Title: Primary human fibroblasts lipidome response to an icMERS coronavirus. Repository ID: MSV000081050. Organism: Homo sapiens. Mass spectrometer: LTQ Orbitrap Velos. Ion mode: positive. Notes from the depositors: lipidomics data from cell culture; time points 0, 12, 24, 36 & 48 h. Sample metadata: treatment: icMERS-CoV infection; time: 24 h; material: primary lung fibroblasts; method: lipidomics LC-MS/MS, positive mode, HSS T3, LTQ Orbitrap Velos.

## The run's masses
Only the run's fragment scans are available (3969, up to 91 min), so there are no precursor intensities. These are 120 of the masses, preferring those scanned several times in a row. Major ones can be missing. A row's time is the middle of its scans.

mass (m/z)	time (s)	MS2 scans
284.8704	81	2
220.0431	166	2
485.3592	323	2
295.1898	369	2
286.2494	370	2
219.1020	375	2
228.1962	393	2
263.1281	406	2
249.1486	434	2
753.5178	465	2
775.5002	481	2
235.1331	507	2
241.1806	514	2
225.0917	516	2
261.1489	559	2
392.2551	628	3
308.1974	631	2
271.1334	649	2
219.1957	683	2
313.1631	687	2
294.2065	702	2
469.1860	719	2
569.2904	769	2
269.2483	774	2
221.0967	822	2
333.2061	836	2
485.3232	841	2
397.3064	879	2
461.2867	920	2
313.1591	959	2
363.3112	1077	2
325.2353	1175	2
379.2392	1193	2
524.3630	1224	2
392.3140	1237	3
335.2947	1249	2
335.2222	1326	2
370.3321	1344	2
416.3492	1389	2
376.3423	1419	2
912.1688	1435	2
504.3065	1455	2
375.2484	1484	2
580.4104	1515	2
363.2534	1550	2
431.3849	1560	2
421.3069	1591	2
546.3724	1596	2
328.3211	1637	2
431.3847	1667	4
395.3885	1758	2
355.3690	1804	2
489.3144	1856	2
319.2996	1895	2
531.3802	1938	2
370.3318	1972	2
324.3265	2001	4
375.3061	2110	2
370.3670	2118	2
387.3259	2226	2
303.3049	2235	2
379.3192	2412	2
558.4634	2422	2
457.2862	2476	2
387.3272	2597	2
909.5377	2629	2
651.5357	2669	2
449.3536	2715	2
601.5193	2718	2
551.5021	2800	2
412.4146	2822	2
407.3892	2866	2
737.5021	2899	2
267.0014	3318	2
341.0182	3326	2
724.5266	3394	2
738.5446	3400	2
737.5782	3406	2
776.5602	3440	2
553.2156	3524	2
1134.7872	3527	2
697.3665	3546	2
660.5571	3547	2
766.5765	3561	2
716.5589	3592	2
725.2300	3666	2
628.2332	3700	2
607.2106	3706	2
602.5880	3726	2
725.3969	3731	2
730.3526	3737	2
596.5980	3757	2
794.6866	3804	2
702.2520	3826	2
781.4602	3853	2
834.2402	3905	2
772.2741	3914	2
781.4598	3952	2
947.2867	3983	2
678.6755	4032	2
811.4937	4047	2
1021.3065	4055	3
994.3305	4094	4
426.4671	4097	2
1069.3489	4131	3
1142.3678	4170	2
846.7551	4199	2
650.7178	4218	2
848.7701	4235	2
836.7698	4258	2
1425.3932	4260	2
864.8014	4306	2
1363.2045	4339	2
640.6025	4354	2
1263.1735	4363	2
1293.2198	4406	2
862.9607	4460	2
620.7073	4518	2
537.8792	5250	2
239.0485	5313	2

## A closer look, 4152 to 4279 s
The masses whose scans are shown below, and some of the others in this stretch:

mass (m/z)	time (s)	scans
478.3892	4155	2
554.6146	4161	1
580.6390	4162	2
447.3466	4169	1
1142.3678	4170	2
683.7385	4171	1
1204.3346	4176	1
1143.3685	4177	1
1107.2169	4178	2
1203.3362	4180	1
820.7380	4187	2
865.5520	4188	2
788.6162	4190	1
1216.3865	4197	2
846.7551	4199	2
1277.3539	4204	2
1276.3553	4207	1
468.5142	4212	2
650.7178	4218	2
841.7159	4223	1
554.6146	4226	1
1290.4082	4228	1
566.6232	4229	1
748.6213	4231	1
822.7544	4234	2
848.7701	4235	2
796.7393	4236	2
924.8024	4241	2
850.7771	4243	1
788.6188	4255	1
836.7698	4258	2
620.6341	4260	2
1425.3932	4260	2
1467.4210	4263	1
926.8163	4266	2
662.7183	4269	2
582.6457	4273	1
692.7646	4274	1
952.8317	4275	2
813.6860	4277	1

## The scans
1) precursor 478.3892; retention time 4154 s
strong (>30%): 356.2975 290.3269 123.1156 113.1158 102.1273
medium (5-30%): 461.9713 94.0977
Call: Composition C29H52NO4+; not identified further.

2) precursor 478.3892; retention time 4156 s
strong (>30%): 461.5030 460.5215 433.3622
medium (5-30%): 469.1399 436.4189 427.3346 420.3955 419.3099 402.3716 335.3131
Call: Composition C29H52NO4+; not identified further. This scan alone may not settle the call. Much of the strong signal is not assigned to this ion.

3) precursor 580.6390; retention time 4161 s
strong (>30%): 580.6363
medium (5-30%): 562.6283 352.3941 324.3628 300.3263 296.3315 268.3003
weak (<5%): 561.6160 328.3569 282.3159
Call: C39H82NO+; most likely C39H81NO as [M+H]+. No structure assigned. Estimated probability 0.74. Likely class: Organonitrogen compounds.
Peak formulas, by exact mass:
268.3003: C18H38N+
282.3159: C19H40N+
296.3315: C20H42N+
300.3263: C19H42NO+
324.3628: C22H46N+
328.3569: C21H46NO+
352.3941: C24H50N+
562.6283: C39H80N+
580.6363: C39H82NO+ (precursor)

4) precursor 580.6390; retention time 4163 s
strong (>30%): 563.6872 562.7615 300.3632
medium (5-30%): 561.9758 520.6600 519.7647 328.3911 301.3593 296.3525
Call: Composition C39H82NO+; not identified further. This scan alone may not settle the call.

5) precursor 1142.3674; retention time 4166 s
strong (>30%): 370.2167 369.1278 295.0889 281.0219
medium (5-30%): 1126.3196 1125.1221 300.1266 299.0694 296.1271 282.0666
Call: Likely siloxane background ion. This scan alone may not settle the call. Estimated probability 0.93.

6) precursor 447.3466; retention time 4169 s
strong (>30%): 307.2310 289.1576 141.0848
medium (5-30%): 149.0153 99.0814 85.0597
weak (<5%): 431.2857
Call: Best ion formula, uncertain: C28H47O4+. This scan alone may not settle the call. Much of the strong signal is not assigned to this ion.

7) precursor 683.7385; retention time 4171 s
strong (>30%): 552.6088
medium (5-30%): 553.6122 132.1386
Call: Likely inorganic or metal-containing ion. Estimated probability 0.80.

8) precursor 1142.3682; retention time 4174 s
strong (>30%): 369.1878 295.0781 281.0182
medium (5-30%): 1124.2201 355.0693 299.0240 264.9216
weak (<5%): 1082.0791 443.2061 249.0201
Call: Likely siloxane background ion. This scan alone may not settle the call. Estimated probability 0.93.

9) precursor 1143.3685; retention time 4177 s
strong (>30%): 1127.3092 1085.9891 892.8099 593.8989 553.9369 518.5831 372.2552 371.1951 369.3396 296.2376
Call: Likely siloxane background ion. This scan alone may not settle the call. Estimated probability 0.93.

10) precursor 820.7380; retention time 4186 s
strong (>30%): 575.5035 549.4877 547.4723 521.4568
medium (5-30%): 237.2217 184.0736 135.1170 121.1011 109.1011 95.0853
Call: [M+NH4]+ of TG 48:2, C51H94O6 (rule-based lipid annotation).
Peak formulas, by exact mass:
95.0853: C7H11+
109.1011: C8H13+
121.1011: C9H13+
135.1170: C10H15+
237.2217: C16H29O+
521.4568: C33H61O4+
547.4723: C35H63O4+
549.4877: C35H65O4+
575.5035: C37H67O4+

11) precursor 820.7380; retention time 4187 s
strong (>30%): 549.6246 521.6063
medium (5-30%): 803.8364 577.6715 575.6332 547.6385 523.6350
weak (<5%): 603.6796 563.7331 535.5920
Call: Best ion formula, uncertain: C51H98NO6+. This scan alone may not settle the call.

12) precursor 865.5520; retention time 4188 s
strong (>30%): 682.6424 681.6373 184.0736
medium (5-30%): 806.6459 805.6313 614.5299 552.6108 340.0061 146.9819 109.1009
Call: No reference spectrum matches. No confident formula. Fragments with one fitting formula: 109.1009 C8H13+.

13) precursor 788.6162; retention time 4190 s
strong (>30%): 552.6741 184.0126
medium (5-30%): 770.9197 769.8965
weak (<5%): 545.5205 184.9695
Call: Best ion formula, uncertain: C44H87NO8P+. Estimated probability 0.75. Likely class: Glycerophospholipids.

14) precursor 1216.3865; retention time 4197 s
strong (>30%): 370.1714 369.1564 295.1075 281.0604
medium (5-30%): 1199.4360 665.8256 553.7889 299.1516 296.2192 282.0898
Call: Likely siloxane background ion. This scan alone may not settle the call. Estimated probability 0.93.

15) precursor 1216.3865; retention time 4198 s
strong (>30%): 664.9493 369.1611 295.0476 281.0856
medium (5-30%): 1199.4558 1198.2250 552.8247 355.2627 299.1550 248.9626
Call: Likely siloxane background ion. This scan alone may not settle the call. Estimated probability 0.93.

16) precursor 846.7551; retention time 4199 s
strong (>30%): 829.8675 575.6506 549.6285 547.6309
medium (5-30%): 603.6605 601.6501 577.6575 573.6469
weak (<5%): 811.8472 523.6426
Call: Best ion formula, uncertain: C53H100NO6+. This scan alone may not settle the call.

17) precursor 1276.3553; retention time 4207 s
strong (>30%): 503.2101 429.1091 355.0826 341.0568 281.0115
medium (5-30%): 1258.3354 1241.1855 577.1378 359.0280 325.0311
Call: Likely siloxane background ion. This scan alone may not settle the call. Estimated probability 0.93.

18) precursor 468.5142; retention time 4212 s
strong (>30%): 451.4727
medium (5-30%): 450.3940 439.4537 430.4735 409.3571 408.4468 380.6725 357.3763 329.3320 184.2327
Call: Best ion formula, uncertain: C31H66NO+.

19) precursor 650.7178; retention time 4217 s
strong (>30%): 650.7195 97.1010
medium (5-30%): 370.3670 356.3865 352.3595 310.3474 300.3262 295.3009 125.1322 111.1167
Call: Likely inorganic or metal-containing ion. This scan alone may not settle the call. Estimated probability 0.78.

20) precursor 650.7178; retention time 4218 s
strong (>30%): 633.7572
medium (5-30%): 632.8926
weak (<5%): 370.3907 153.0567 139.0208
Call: Likely inorganic or metal-containing ion. This scan alone may not settle the call. Estimated probability 0.78.

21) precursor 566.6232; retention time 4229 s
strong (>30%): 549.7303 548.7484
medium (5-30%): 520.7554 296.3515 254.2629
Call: Composition C38H80NO+; not identified further. This scan alone may not settle the call.

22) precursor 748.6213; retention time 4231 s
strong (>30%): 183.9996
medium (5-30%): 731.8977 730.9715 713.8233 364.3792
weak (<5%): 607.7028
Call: Best ion formula, uncertain: C42H87NO7P+.

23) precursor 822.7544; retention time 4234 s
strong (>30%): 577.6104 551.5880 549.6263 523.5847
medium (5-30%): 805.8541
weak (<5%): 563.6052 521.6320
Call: Composition C51H100NO6+; not identified further. This scan alone may not settle the call.

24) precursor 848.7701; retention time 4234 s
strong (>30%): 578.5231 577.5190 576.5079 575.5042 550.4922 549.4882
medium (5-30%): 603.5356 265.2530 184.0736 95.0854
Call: triacylglycerol; TG 50:2; C53H98O6; [M+NH4]+.
Peak formulas, by exact mass:
95.0854: C7H11+
265.2530: C18H33O+
549.4882: C35H65O4+
575.5042: C37H67O4+
577.5190: C37H69O4+
603.5356: C39H71O4+

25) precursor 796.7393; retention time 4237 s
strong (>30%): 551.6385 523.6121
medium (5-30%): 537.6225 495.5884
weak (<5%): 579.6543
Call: Best ion formula, uncertain: C49H98NO6+.

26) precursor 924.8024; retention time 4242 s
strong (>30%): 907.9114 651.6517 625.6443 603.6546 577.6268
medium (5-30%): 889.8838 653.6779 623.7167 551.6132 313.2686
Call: Composition C59H106NO6+; not identified further. This scan alone may not settle the call.

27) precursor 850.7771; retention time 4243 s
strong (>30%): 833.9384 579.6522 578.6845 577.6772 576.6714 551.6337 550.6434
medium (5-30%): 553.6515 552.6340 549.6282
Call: Best ion formula, uncertain: C53H102NO6+. The selected precursor is its M+2 isotope peak.

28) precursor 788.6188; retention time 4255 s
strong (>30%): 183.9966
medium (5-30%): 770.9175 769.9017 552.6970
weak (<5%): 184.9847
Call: Best ion formula, uncertain: C44H87NO8P+. This scan alone may not settle the call. Much of the strong signal is not assigned to this ion.

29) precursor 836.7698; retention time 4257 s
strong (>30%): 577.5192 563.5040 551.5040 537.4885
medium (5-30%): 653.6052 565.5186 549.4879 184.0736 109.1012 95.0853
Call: Level 3: TG 49:1 | C52H98O6 | [M+NH4]+.
Peak formulas, by exact mass:
95.0853: C7H11+
109.1012: C8H13+
537.4885: C34H65O4+
549.4879: C35H65O4+
551.5040: C35H67O4+
563.5040: C36H67O4+
565.5186: C36H69O4+
577.5192: C37H69O4+
653.6052: C41H81O5+

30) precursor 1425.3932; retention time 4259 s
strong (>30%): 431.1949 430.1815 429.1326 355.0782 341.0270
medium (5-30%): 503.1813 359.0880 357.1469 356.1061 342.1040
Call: Likely siloxane background ion. This scan alone may not settle the call. Estimated probability 0.93.

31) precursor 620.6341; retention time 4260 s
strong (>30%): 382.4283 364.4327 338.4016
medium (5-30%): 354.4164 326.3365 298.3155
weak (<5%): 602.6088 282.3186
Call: Composition C41H82NO2+; not identified further. This scan alone may not settle the call. Much of the strong signal is not assigned to this ion.

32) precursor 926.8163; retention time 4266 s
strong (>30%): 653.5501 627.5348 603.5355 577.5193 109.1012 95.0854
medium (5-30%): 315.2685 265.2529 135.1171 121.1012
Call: Lipid: TG 56:5 (C59H104O6, [M+NH4]+).
Peak formulas, by exact mass:
95.0854: C7H11+
109.1012: C8H13+
121.1012: C9H13+
135.1171: C10H15+
265.2529: C18H33O+
315.2685: C22H35O+
577.5193: C37H69O4+
603.5355: C39H71O4+
627.5348: C41H71O4+
653.5501: C43H73O4+

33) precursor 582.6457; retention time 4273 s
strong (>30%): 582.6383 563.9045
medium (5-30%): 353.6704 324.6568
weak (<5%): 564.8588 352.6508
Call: Likely inorganic or metal-containing ion. Estimated probability 0.65.

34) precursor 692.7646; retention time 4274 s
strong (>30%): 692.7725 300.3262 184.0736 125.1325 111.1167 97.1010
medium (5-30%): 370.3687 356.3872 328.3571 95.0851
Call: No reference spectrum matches. No confident formula. Fragments with one fitting formula: 125.1325 C9H17+, 111.1167 C8H15+, 97.1010 C7H13+, 95.0851 C7H11+.

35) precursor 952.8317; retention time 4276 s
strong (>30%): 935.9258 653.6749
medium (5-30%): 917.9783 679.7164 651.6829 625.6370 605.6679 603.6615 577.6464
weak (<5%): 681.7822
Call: Best ion formula, uncertain: C61H110NO6+.

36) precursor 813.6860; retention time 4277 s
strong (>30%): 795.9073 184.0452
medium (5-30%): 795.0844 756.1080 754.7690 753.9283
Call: Best ion formula, uncertain: C47H94N2O6P+. This scan alone may not settle the call.

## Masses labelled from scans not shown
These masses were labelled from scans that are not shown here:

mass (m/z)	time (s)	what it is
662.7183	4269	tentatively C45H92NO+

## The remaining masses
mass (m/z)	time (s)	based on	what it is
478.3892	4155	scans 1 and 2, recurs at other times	probably C29H52NO4+ (perhaps background, or a peak's tail)
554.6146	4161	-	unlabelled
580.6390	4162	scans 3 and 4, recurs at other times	probably C39H81NO [M+H]+ (perhaps background, or a peak's tail)
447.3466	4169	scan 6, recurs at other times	tentatively C28H47O4+ (the spectrum may be mixed) (perhaps background, or a peak's tail)
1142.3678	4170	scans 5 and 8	probably a siloxane background ion
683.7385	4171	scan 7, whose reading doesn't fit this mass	unlabelled
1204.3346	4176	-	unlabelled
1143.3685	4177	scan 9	probably a siloxane background ion
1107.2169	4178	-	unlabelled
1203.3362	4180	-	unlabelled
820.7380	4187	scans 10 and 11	TG 48:2, C51H94O6 [M+NH4]+
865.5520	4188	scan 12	unlabelled
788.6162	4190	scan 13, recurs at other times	tentatively C44H87NO8P+ (perhaps background, or a peak's tail)
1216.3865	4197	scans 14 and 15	probably a siloxane background ion
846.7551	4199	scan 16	tentatively C53H100NO6+
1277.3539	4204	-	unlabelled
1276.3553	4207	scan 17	probably a siloxane background ion
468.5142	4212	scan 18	tentatively C31H66NO+
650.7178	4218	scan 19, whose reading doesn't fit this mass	unlabelled
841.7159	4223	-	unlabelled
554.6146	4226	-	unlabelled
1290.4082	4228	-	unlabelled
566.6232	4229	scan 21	probably C38H80NO+
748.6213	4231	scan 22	tentatively C42H87NO7P+
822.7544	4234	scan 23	probably C51H100NO6+
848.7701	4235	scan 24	TG 50:2, C53H98O6 [M+NH4]+
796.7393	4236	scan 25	tentatively C49H98NO6+
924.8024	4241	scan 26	probably C59H106NO6+
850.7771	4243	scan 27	perhaps an isotope peak of C53H102NO6+
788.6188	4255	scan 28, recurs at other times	tentatively C44H87NO8P+ (the spectrum may be mixed) (perhaps background, or a peak's tail)
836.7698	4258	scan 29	TG 49:1, C52H98O6 [M+NH4]+
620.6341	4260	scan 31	probably C41H82NO2+ (the spectrum may be mixed)
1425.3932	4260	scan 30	probably a siloxane background ion
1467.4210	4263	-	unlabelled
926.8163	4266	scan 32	TG 56:5, C59H104O6 [M+NH4]+
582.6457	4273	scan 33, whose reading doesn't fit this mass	unlabelled
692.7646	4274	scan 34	unlabelled
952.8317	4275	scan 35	tentatively C61H110NO6+
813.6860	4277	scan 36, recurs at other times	tentatively C47H94N2O6P+ (perhaps background, or a peak's tail)